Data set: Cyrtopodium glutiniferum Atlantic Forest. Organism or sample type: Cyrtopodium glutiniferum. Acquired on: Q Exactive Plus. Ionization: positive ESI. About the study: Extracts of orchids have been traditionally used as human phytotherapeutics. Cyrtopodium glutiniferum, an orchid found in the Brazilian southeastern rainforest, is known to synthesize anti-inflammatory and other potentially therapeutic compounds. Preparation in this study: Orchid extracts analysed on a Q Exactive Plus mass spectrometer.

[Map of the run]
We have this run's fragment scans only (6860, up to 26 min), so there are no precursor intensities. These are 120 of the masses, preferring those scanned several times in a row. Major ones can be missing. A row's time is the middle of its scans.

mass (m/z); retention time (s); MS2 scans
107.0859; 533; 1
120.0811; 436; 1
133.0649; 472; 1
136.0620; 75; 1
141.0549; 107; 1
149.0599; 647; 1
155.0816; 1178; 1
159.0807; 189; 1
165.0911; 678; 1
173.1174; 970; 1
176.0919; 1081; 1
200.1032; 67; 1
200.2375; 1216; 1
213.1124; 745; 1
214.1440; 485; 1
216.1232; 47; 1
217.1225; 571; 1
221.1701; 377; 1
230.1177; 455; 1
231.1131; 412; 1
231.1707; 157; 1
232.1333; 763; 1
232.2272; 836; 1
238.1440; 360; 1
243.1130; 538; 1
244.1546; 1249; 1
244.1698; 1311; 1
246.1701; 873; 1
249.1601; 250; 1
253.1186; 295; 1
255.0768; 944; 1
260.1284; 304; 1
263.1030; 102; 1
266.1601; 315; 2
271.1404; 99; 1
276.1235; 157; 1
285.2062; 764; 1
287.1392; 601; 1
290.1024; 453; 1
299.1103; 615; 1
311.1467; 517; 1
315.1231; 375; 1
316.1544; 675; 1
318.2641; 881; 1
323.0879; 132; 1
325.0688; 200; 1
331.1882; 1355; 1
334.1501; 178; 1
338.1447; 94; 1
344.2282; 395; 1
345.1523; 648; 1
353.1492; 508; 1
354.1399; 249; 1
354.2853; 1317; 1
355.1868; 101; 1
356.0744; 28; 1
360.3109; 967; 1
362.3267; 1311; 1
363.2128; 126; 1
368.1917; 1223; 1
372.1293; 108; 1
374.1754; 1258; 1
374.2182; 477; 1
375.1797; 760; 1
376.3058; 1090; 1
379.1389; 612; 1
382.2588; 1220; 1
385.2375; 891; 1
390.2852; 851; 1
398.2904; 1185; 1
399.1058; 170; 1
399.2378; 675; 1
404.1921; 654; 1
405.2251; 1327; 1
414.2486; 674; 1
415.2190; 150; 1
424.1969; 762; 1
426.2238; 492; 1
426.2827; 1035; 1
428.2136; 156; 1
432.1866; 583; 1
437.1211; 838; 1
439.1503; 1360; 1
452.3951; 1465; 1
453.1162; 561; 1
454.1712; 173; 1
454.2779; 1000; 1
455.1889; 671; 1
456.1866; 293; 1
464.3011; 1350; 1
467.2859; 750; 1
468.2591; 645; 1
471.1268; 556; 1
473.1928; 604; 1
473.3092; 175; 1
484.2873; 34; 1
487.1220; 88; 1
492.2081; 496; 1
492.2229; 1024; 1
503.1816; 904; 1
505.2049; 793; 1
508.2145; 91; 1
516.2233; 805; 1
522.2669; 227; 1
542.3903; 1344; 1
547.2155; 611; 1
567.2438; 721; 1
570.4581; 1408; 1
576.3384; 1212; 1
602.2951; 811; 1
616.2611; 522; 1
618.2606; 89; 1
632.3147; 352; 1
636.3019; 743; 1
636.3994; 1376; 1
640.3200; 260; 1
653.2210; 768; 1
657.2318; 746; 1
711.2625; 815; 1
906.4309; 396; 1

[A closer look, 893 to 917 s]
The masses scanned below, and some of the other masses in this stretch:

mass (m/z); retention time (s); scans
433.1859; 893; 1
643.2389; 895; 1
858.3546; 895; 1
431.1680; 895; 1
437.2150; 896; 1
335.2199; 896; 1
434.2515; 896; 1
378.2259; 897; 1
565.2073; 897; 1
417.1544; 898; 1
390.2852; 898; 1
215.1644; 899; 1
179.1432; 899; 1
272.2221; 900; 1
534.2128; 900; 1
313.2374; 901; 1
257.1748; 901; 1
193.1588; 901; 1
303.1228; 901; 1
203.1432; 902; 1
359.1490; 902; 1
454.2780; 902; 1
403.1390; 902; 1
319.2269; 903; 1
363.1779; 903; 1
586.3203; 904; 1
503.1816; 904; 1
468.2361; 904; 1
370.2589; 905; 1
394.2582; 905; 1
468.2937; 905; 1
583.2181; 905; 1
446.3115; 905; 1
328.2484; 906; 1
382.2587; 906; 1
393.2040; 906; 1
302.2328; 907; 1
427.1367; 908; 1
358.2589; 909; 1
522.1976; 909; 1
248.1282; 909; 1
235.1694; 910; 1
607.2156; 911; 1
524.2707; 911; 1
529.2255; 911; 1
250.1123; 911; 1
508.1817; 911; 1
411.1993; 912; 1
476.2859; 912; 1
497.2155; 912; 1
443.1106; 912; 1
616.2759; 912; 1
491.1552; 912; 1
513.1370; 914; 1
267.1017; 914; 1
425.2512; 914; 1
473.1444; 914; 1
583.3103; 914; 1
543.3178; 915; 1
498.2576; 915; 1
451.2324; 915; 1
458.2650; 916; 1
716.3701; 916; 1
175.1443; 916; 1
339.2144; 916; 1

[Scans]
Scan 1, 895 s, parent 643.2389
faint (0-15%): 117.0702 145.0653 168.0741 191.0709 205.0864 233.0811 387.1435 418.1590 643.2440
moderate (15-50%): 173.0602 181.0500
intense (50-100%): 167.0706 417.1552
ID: Ion C33H39O13+, likely [M+H]+ of C33H38O13; structure open.
Annotated peaks:
- 145.0653 C10H9O+
- 167.0706 C9H11O3+
- 173.0602 C11H9O2+
- 181.0500 C9H9O4+
- 191.0709 C11H11O3+
- 205.0864 C12H13O3+
- 233.0811 C13H13O4+
- 417.1552 C22H25O8+
- 643.2440 C33H39O13+ (precursor)

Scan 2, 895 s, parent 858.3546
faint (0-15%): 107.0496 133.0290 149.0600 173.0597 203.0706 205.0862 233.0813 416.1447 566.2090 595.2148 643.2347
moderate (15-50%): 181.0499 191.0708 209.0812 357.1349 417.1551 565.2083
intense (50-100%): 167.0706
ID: [M+NH4]+ of C43H52O17; a weak lead is COc1cc(C(O)C(CO)Oc2c(OC)cc(C(O)C(CO)Oc3c(OC)cc(C4OCC5C(c6cc(OC)c(O)c(OC)c6)OCC45)cc3OC)cc2OC)ccc1O or something close to it.
Ranked candidates for C43H52O17 [M+NH4]+:
- COc1cc(C(O)C(CO)Oc2c(OC)cc(C(O)C(CO)Oc3c(OC)cc(C4OCC5C(c6cc(OC)c(O)c(OC)c6)OCC45)cc3OC)cc2OC)ccc1O: 13%
- 5'-Methoxyhedyotisol A, COc1cc(C(O)C(CO)Oc2c(OC)cc(C3OCC4C(c5cc(OC)c(OC(CO)C(O)c6cc(OC)c(O)c(OC)c6)c(OC)c5)OCC34)cc2OC)ccc1O: 8%
- COc1ccc(C(O)C(CO)Oc2c(OC)cc(C3OCC4C(c5cc(OC)c(OC(CO)C(O)c6cc(OC)c(O)c(OC)c6)c(OC)c5)OCC34)cc2OC)cc1O: 5%
- other: 74%
Annotated peaks:
- 107.0496 C7H7O+
- 133.0290 C8H5O2+
- 149.0600 C9H9O2+
- 167.0706 C9H11O3+
- 173.0597 C11H9O2+
- 181.0499 C9H9O4+
- 191.0708 C11H11O3+
- 203.0706 C12H11O3+
- 205.0862 C12H13O3+
- 209.0812 C11H13O4+
- 233.0813 C13H13O4+
- 357.1349 C20H21O6+
- 416.1447 C32H18N+
- 417.1551 C22H25O8+
- 565.2083 C31H33O10+
- 595.2148 C24H37NO16+•

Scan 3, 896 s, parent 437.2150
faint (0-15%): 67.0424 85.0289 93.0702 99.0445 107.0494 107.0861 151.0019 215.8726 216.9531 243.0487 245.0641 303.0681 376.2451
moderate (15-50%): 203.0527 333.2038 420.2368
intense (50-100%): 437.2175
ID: Ion C21H34NaO8+, likely [M+Na]+ of C21H34O8; structure open.

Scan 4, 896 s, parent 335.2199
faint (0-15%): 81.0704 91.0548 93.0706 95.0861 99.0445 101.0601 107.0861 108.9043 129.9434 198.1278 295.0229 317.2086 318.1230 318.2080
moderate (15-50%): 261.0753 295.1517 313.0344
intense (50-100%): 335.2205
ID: Ion formula C18H32NaO4+; adduct and structure open. Another ion of the same compound would help confirm this.

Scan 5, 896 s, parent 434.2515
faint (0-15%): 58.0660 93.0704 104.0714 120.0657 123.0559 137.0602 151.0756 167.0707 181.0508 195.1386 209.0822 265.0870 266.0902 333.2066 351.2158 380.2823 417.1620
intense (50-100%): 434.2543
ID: Tentative composition C22H37NNaO6+. Another ion of the same compound would help confirm this.
Annotated peaks:
- 58.0660 C3H8N+
- 93.0704 C7H9+
- 104.0714 C4H10NO2+
- 120.0657 C4H10NO3+
- 137.0602 C8H9O2+
- 151.0756 C9H11O2+
- 167.0707 C9H11O3+
- 181.0508 C9H9O4+
- 195.1386 C12H19O2+
- 209.0822 C11H13O4+
- 333.2066 C20H29O4+
- 351.2158 C18H32NaO5+ (C4H5NO lost)
- 434.2543 C22H37NNaO6+ (precursor)

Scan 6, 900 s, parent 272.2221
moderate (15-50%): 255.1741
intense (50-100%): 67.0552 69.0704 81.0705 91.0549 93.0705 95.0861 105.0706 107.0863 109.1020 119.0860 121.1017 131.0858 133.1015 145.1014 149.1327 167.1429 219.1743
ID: Ion formula C15H30NO3+; adduct and structure open.
Annotated peaks:
- 67.0552 C5H7+
- 69.0704 C5H9+
- 81.0705 C6H9+ (C9H21NO3 lost)
- 91.0549 C7H7+
- 93.0705 C7H9+
- 95.0861 C7H11+ (C8H19NO3 lost)
- 105.0706 C8H9+
- 107.0863 C8H11+
- 109.1020 C8H13+ (C7H17NO3 lost)
- 119.0860 C9H11+
- 121.1017 C9H13+
- 131.0858 C10H11+
- 133.1015 C10H13+
- 145.1014 C11H13+
- 149.1327 C11H17+
- 167.1429 C11H19O+ (C4H11NO2 lost)

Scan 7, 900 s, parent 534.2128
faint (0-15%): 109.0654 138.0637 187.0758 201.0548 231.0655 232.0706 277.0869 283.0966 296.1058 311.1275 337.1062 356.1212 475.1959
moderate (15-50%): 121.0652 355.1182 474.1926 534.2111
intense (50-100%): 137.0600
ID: Ion C30H32NO8+, likely [M+H]+ of C30H31NO8; structure open.
Annotated peaks:
- 109.0654 C7H9O+
- 121.0652 C8H9O+
- 137.0600 C8H9O2+
- 187.0758 C12H11O2+
- 201.0548 C12H9O3+
- 231.0655 C13H11O4+
- 277.0869 C18H13O3+
- 296.1058 C18H16O4+•
- 355.1182 C20H19O6+ (C10H13NO2 lost)
- 474.1926 C28H28NO6+ (C2H4O2 lost)
- 534.2111 C30H32NO8+ (precursor)

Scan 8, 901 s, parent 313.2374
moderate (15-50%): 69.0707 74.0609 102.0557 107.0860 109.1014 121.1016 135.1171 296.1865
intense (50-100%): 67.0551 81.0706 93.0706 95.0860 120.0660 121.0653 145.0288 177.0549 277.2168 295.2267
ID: Ion formula C18H33O4+; adduct and structure open.
Annotated peaks:
- 67.0551 C5H7+
- 69.0707 C5H9+
- 81.0706 C6H9+
- 93.0706 C7H9+
- 95.0860 C7H11+
- 107.0860 C8H11+
- 109.1014 C8H13+
- 121.0653 C8H9O+
- 121.1016 C9H13+ (C9H20O4 lost)
- 135.1171 C10H15+ (C8H18O4 lost)
- 277.2168 C18H29O2+ (2 H2O lost)

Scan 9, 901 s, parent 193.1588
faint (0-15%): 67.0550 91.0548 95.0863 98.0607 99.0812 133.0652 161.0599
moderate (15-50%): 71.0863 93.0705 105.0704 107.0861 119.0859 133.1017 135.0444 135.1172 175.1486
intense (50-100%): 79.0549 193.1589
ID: Ion formula C13H21O+; adduct and structure open.
Annotated peaks:
- 67.0550 C5H7+ (C8H14O lost)
- 71.0863 C5H11+ (C8H10O lost)
- 79.0549 C6H7+ (C7H14O lost)
- 91.0548 C7H7+ (C6H14O lost)
- 93.0705 C7H9+ (C6H12O lost)
- 95.0863 C7H11+ (C6H10O lost)
- 99.0812 C6H11O+ (C7H10 lost)
- 105.0704 C8H9+ (C5H12O lost)
- 107.0861 C8H11+ (C5H10O lost)
- 119.0859 C9H11+ (C4H10O lost)
- 133.1017 C10H13+ (C3H8O lost)
- 135.1172 C10H15+ (C3H6O lost)
- 175.1486 C13H19+ (H2O lost)
- 193.1589 C13H21O+ (precursor)

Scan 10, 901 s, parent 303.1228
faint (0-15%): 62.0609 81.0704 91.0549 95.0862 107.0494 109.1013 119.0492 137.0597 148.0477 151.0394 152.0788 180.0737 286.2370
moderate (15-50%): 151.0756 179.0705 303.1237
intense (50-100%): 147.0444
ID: Ion C17H19O5+, likely [M+H]+ of C17H18O5; structure open.
Ranked candidates for C17H18O5 [M+H]+:
- 1,2-bis(4-hydroxy-3-methoxyphenyl)propan-1-one, COc1cc(C(=O)C(C)c2ccc(O)c(OC)c2)ccc1O: 35%
- 2-methoxy-5-[1-(6-methoxy-1,3-benzodioxol-5-yl)ethyl]phenol, COc1ccc(C(C)c2cc3c(cc2OC)OCO3)cc1O: 5%
- other: 60%
Annotated peaks:
- 81.0704 C6H9+
- 91.0549 C7H7+
- 95.0862 C7H11+
- 107.0494 C7H7O+ (C10H12O4 lost)
- 119.0492 C8H7O+ (C9H12O4 lost)
- 147.0444 C9H7O2+ (C8H12O3 lost)
- 151.0394 C8H7O3+ (C9H12O2 lost)
- 151.0756 C9H11O2+ (C8H8O3 lost)
- 179.0705 C10H11O3+ (C7H8O2 lost)
- 303.1237 C17H19O5+ (precursor)

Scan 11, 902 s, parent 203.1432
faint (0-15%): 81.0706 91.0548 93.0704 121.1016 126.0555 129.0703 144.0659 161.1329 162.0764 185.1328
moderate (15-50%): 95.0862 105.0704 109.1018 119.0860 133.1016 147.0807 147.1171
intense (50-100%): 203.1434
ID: Ion formula C14H19O+; adduct and structure open.
Annotated peaks:
- 81.0706 C6H9+ (C8H10O lost)
- 91.0548 C7H7+ (C7H12O lost)
- 93.0704 C7H9+ (C7H10O lost)
- 95.0862 C7H11+ (C7H8O lost)
- 105.0704 C8H9+ (C6H10O lost)
- 109.1018 C8H13+ (C6H6O lost)
- 119.0860 C9H11+ (C5H8O lost)
- 121.1016 C9H13+ (C5H6O lost)
- 129.0703 C10H9+ (C4H10O lost)
- 133.1016 C10H13+ (C4H6O lost)
- 147.0807 C10H11O+ (C4H8 lost)
- 147.1171 C11H15+ (C3H4O lost)
- 161.1329 C12H17+ (C2H2O lost)
- 185.1328 C14H17+ (H2O lost)
- 203.1434 C14H19O+ (precursor)

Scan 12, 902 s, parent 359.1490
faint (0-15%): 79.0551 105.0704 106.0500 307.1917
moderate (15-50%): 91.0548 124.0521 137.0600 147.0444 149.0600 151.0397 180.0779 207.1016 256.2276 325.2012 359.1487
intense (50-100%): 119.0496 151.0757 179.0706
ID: Ion formula C20H23O6+; adduct and structure open.
Annotated peaks:
- 79.0551 C6H7+
- 91.0548 C7H7+
- 105.0704 C8H9+
- 119.0496 C8H7O+
- 124.0521 C7H8O2+•
- 137.0600 C8H9O2+
- 147.0444 C9H7O2+
- 149.0600 C9H9O2+
- 151.0397 C8H7O3+
- 151.0757 C9H11O2+
- 179.0706 C10H11O3+ (C10H12O3 lost)
- 180.0779 C10H12O3+•
- 207.1016 C12H15O3+ (C8H8O3 lost)
- 359.1487 C20H23O6+ (precursor)

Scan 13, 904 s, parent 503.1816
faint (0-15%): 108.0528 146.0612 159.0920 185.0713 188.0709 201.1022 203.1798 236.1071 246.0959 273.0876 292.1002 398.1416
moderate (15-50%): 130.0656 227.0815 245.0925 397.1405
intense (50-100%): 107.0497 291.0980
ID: Ion C28H27N2O7+, likely [M+H]+ of C28H26N2O7; structure open.
Annotated peaks:
- 107.0497 C7H7O+
- 130.0656 C9H8N+
- 159.0920 C10H11N2+
- 185.0713 C11H9N2O+
- 188.0709 C11H10NO2+
- 227.0815 C13H11N2O2+
- 236.1071 C16H14NO+
- 245.0925 C13H13N2O3+
- 291.0980 C14H15N2O5+
- 397.1405 C21H21N2O6+ (C7H6O lost)

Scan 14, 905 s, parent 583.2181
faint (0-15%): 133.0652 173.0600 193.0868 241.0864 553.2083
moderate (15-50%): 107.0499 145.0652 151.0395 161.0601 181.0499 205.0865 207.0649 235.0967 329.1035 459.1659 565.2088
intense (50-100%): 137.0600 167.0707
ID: Ion formula C31H35O11+; adduct and structure open.
Annotated peaks:
- 107.0499 C7H7O+
- 133.0652 C9H9O+
- 137.0600 C8H9O2+
- 145.0652 C10H9O+
- 151.0395 C8H7O3+
- 161.0601 C10H9O2+
- 167.0707 C9H11O3+
- 173.0600 C11H9O2+
- 181.0499 C9H9O4+
- 193.0868 C11H13O3+
- 205.0865 C12H13O3+
- 235.0967 C13H15O4+
- 241.0864 C15H13O3+
- 329.1035 C18H17O6+
- 459.1659 C24H27O9+ (C7H8O2 lost)
- 553.2083 C30H33O10+ (CH2O lost)
- 565.2088 C31H33O10+ (H2O lost)

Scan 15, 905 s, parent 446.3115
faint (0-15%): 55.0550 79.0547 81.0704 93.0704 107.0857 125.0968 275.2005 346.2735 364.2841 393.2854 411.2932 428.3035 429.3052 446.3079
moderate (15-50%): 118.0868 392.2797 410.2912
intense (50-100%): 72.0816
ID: Ion C23H44NO7+, likely [M+H]+ of C23H43NO7; structure open.
Annotated peaks:
- 55.0550 C4H7+
- 72.0816 C4H10N+
- 79.0547 C6H7+
- 81.0704 C6H9+
- 93.0704 C7H9+
- 107.0857 C8H11+
- 118.0868 C5H12NO2+
- 125.0968 C8H13O+
- 410.2912 C23H40NO5+ (2 H2O lost)
- 428.3035 C23H42NO6+ (H2O lost)
- 446.3079 C23H44NO7+ (precursor)

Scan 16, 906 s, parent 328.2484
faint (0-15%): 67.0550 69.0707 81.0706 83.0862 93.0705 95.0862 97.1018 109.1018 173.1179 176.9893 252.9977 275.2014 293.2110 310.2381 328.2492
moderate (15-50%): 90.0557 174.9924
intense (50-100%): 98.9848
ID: Tentative composition C18H34NO4+.

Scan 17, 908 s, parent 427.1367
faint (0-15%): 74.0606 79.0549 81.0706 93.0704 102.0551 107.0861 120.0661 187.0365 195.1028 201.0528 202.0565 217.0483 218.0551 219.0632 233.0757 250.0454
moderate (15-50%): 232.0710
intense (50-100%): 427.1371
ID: Ion C21H24NaO8+, likely [M+Na]+ of C21H24O8; structure open.
Ranked candidates for C21H24O8 [M+Na]+:
- COc1cc(C(=O)C(CO)Oc2c(OC)cc(C=CCO)cc2OC)ccc1O: 43%
- Nitidanin, COc1cc(C2Oc3cc(C=CCO)cc(OC)c3OC2CO)cc(OC)c1O: 9%
- COc1cc(C=CCO)cc(OC)c1OC(CO)C(O)c1ccc2c(c1)OCO2 (in silico): 3%
- other: 45%
Annotated peaks:
- 187.0365 C9H8NaO3+
- 201.0528 C10H10NaO3+
- 218.0551 C10H11NaO4+•
- 232.0710 C11H13NaO4+•
- 427.1371 C21H24NaO8+ (precursor)

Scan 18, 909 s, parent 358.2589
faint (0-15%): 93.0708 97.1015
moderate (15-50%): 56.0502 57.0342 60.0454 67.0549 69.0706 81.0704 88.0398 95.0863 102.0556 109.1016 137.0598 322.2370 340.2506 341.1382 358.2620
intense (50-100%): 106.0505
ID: Ion C19H36NO5+, likely [M+H]+ of C19H35NO5; structure open.
Annotated peaks:
- 56.0502 C3H6N+
- 57.0342 C3H5O+
- 60.0454 C2H6NO+
- 67.0549 C5H7+
- 69.0706 C5H9+
- 81.0704 C6H9+
- 88.0398 C3H6NO2+
- 93.0708 C7H9+
- 95.0863 C7H11+
- 97.1015 C7H13+
- 102.0556 C4H8NO2+
- 106.0505 C3H8NO3+
- 109.1016 C8H13+
- 137.0598 C8H9O2+
- 340.2506 C19H34NO4+ (H2O lost)
- 358.2620 C19H36NO5+ (precursor)

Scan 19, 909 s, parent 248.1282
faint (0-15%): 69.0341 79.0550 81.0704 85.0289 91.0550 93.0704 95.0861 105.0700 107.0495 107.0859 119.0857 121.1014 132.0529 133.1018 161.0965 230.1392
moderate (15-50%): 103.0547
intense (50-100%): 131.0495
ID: Ion formula C14H18NO3+; adduct and structure open.
Annotated peaks:
- 69.0341 C4H5O+ (C10H13NO2 lost)
- 79.0550 C6H7+ (C8H11NO3 lost)
- 81.0704 C6H9+ (C8H9NO3 lost)
- 85.0289 C4H5O2+ (C10H13NO lost)
- 91.0550 C7H7+ (C7H11NO3 lost)
- 93.0704 C7H9+ (C7H9NO3 lost)
- 95.0861 C7H11+ (C7H7NO3 lost)
- 103.0547 C8H7+ (C6H11NO3 lost)
- 105.0700 C8H9+ (C6H9NO3 lost)
- 107.0495 C7H7O+ (C7H11NO2 lost)
- 107.0859 C8H11+ (C6H7NO3 lost)
- 119.0857 C9H11+ (C5H7NO3 lost)
- 121.1014 C9H13+ (C5H5NO3 lost)
- 131.0495 C9H7O+ (C5H11NO2 lost)
- 133.1018 C10H13+ (C4H5NO3 lost)
- 161.0965 C11H13O+ (C3H5NO2 lost)

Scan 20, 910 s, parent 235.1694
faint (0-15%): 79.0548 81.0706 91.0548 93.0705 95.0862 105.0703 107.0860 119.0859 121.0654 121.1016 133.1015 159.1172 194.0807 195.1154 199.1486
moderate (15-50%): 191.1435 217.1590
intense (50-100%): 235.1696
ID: Ion formula C15H23O2+; adduct and structure open.
Annotated peaks:
- 79.0548 C6H7+ (C9H16O2 lost)
- 81.0706 C6H9+ (C9H14O2 lost)
- 91.0548 C7H7+ (C8H16O2 lost)
- 93.0705 C7H9+ (C8H14O2 lost)
- 95.0862 C7H11+ (C8H12O2 lost)
- 105.0703 C8H9+ (C7H14O2 lost)
- 107.0860 C8H11+ (C7H12O2 lost)
- 119.0859 C9H11+ (C6H12O2 lost)
- 121.0654 C8H9O+ (C7H14O lost)
- 121.1016 C9H13+ (C6H10O2 lost)
- 133.1015 C10H13+ (C5H10O2 lost)
- 159.1172 C12H15+ (C3H8O2 lost)
- 191.1435 C13H19O+ (C2H4O lost)
- 199.1486 C15H19+ (2 H2O lost)
- 217.1590 C15H21O+ (H2O lost)
- 235.1696 C15H23O2+ (precursor)

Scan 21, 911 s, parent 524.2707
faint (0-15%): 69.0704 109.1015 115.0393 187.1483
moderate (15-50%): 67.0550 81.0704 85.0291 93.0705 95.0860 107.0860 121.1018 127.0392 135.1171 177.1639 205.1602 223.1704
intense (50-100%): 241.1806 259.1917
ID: Ion C23H42NO12+, likely [M+NH4]+ of C23H38O12; structure open.
Annotated peaks:
- 67.0550 C5H7+
- 69.0704 C5H9+
- 81.0704 C6H9+
- 85.0291 C4H5O2+
- 93.0705 C7H9+
- 95.0860 C7H11+
- 107.0860 C8H11+
- 109.1015 C8H13+
- 115.0393 C5H7O3+
- 121.1018 C9H13+
- 127.0392 C6H7O3+
- 135.1171 C10H15+
- 177.1639 C13H21+
- 187.1483 C14H19+
- 205.1602 C14H21O+
- 223.1704 C14H23O2+
- 241.1806 C14H25O3+
- 259.1917 C14H27O4+

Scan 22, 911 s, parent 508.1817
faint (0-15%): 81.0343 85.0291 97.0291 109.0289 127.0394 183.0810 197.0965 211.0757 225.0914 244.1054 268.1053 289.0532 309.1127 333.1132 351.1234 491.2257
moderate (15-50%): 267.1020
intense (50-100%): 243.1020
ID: Ion C24H30NO11+, likely [M+NH4]+ of C24H26O11; structure open.
Annotated peaks:
- 85.0291 C4H5O2+
- 127.0394 C6H7O3+
- 197.0965 C14H13O+
- 211.0757 C14H11O2+
- 225.0914 C15H13O2+
- 243.1020 C15H15O3+
- 267.1020 C17H15O3+
- 309.1127 C19H17O4+ (C5H13NO7 lost)
- 351.1234 C21H19O5+

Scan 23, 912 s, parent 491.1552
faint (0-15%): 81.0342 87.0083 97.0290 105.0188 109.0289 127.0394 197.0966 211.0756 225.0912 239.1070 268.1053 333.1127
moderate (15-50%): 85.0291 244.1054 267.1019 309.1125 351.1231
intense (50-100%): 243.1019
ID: Comes out with scan 22, and the two masses fit one molecule, C24H26O11, as [M+NH4]+ there and [M+H]+ here. The ion is then C24H27O11+.
Annotated peaks:
- 81.0342 C5H5O+
- 85.0291 C4H5O2+
- 87.0083 C3H3O3+
- 97.0290 C5H5O2+
- 105.0188 C3H5O4+
- 109.0289 C6H5O2+
- 127.0394 C6H7O3+
- 197.0966 C14H13O+
- 211.0756 C14H11O2+
- 225.0912 C15H13O2+
- 239.1070 C16H15O2+
- 243.1019 C15H15O3+
- 267.1019 C17H15O3+
- 309.1125 C19H17O4+ (C5H10O7 lost)
- 333.1127 C21H17O4+
- 351.1231 C21H19O5+ (C3H8O6 lost)

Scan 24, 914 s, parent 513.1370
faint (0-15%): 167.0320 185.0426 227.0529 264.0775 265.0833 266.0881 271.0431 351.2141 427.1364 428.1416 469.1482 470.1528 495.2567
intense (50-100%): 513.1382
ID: Elutes with scan 22, and together they fit one molecule, C24H26O11, as [M+NH4]+ there and [M+Na]+ here. That would make the ion C24H26NaO11+.
Annotated peaks:
- 167.0320 C6H8NaO4+
- 185.0426 C6H10NaO5+
- 227.0529 C8H12NaO6+
- 271.0431 C9H12NaO8+
- 469.1482 C23H26NaO9+ (CO2 lost)
- 513.1382 C24H26NaO11+ (precursor)

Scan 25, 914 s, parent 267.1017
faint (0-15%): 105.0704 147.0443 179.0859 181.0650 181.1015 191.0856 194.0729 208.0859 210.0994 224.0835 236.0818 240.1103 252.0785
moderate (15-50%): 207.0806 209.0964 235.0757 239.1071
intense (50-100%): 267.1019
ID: Ion formula C17H15O3+; adduct and structure open.
Annotated peaks:
- 105.0704 C8H9+ (C9H6O3 lost)
- 147.0443 C9H7O2+ (C8H8O lost)
- 179.0859 C14H11+ (C3H4O3 lost)
- 181.0650 C13H9O+ (C4H6O2 lost)
- 181.1015 C14H13+ (C3H2O3 lost)
- 191.0856 C15H11+ (C2H4O3 lost)
- 194.0729 C14H10O+•
- 207.0806 C15H11O+ (C2H4O2 lost)
- 209.0964 C15H13O+ (C2H2O2 lost)
- 224.0835 C15H12O2+•
- 235.0757 C16H11O2+ (CH4O lost)
- 239.1071 C16H15O2+ (CO lost)
- 252.0785 C16H12O3+•
- 267.1019 C17H15O3+ (precursor)

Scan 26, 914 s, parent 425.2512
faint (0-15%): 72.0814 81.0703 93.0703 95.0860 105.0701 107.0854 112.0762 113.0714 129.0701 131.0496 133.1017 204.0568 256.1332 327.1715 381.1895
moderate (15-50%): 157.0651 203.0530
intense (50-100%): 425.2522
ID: Ion C21H38NaO7+, likely [M+Na]+ of C21H38O7; structure open.
Annotated peaks:
- 129.0701 C10H9+
- 131.0496 C9H7O+
- 157.0651 C11H9O+
- 203.0530 C6H12NaO6+
- 425.2522 C21H38NaO7+ (precursor)

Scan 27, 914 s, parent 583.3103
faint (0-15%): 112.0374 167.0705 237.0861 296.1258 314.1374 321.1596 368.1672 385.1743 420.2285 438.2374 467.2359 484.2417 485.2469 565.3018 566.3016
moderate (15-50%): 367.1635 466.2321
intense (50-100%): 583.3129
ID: Ion C29H44N4NaO7+, likely [M+Na]+ of C29H44N4O7; structure open.
Annotated peaks:
- 112.0374 C3H7NNaO2+
- 167.0705 C9H11O3+
- 296.1258 C13H18N3O5+
- 321.1596 C18H22N2NaO2+
- 420.2285 C23H31N3NaO3+ (C6H13NO4 lost)
- 438.2374 C23H33N3NaO4+ (C6H11NO3 lost)
- 466.2321 C24H33N3NaO5+ (C5H11NO2 lost)
- 565.3018 C29H42N4NaO6+ (H2O lost)
- 583.3129 C29H44N4NaO7+ (precursor)

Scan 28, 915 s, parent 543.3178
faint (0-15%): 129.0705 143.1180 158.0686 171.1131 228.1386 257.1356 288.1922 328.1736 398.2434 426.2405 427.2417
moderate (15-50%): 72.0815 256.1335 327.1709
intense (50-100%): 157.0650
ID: Ion C29H43N4O6+, likely [M+H]+ of C29H42N4O6; structure open.
Ranked candidates for C29H42N4O6 [M+H]+:
- Arthroamide, CC1NC(=O)C(C(C)C)NC(=O)CC(C=Cc2ccccc2)OC(=O)C(C(C)C)NC(=O)C(C(C)C)NC1=O: 19%
- CC(NC(=O)C(NC(=O)C=CC=Cc1ccccc1)C(C)C)C(=O)NC(C(=O)NC(C(=O)O)C(C)C)C(C)C (in silico): 8%
- other: 73%
Annotated peaks:
- 72.0815 C4H10N+
- 129.0705 C10H9+
- 143.1180 C7H15N2O+
- 157.0650 C11H9O+
- 171.1131 C8H15N2O2+
- 228.1386 C15H18NO+
- 256.1335 C16H18NO2+
- 327.1709 C19H23N2O3+
- 426.2405 C24H32N3O4+ (C5H11NO2 lost)

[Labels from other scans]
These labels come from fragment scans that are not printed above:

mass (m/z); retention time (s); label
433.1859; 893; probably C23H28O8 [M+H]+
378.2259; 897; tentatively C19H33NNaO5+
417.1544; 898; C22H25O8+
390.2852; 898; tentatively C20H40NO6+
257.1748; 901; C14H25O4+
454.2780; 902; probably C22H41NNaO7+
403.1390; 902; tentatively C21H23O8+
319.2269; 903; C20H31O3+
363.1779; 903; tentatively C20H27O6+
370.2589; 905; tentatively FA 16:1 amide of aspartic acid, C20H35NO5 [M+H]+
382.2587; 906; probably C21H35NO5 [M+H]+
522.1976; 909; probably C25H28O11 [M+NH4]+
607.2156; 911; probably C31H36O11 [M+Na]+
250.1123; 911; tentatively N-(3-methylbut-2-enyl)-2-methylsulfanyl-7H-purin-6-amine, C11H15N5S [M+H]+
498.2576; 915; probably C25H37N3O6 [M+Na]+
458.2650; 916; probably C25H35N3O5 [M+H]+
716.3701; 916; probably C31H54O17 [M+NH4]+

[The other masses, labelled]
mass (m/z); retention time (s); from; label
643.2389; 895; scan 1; probably C33H38O13 [M+H]+
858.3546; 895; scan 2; tentatively COc1cc(C(O)C(CO)Oc2c(OC)cc(C(O)C(CO)Oc3c(OC)cc(C4OCC5C(c6cc(OC)c(O)c(OC)c6)OCC45)cc3OC)cc2OC)ccc1O or an isomer, C43H52O17 [M+NH4]+
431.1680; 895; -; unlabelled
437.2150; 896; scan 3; probably C21H34O8 [M+Na]+
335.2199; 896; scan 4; probably C18H32NaO4+
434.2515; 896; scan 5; tentatively C22H37NNaO6+
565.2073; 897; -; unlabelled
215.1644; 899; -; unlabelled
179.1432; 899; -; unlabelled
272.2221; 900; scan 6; C15H30NO3+
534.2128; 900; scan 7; probably C30H31NO8 [M+H]+
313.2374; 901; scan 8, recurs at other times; C18H33O4+ (perhaps background, or a peak's tail)
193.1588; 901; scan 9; C13H21O+
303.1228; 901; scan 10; probably C17H18O5 [M+H]+
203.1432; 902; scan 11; C14H19O+
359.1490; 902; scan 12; C20H23O6+
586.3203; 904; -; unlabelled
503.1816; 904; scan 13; probably C28H26N2O7 [M+H]+
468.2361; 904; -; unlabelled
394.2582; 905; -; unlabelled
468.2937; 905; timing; probably [M+Na]+ of the molecule that gives 446.3115 (C23H43NO7)
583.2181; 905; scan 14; C31H35O11+
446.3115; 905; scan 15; probably C23H43NO7 [M+H]+
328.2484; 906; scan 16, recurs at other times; tentatively C18H34NO4+ (perhaps background, or a peak's tail)
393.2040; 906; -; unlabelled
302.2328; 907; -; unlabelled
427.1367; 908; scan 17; probably C21H24O8 [M+Na]+
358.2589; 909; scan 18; probably C19H35NO5 [M+H]+
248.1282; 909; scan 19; C14H18NO3+
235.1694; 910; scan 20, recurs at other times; C15H23O2+ (perhaps background, or a peak's tail)
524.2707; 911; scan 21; probably C23H38O12 [M+NH4]+
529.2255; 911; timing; probably [M+Na]+ of the molecule that gives 524.2707 (C23H38O12)
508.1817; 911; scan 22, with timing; probably [M+NH4]+ of the molecule that gives 491.1552 (C24H26O11)
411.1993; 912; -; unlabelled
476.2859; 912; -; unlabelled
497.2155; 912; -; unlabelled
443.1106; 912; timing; probably [M+K]+ of the molecule that gives 427.1367 (C21H24O8)
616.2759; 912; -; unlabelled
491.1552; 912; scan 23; probably C24H26O11 [M+H]+
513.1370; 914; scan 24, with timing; probably [M+Na]+ of the molecule that gives 491.1552 (C24H26O11)
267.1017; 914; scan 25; C17H15O3+
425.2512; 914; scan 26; probably C21H38O7 [M+Na]+
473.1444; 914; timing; probably [M+H-H2O]+ of the molecule that gives 491.1552 (C24H26O11)
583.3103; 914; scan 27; probably C29H44N4O7 [M+Na]+
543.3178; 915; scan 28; probably C29H42N4O6 [M+H]+
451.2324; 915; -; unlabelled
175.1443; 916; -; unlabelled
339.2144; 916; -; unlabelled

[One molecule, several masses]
- At 905 s, 2 masses probably come from one molecule, C23H43NO7: 446.3115 [M+H]+ and 468.2937 [M+Na]+.
- At 908 s, 2 masses probably come from one molecule, C21H24O8: 427.1367 [M+Na]+ and 443.1106 [M+K]+.
- At 911 s, 2 masses probably come from one molecule, C23H38O12: 524.2707 [M+NH4]+ and 529.2255 [M+Na]+.
- At 912 s, 4 masses probably come from one molecule, C24H26O11: 491.1552 [M+H]+, 513.1370 [M+Na]+, 508.1817 [M+NH4]+ and 473.1444 [M+H-H2O]+.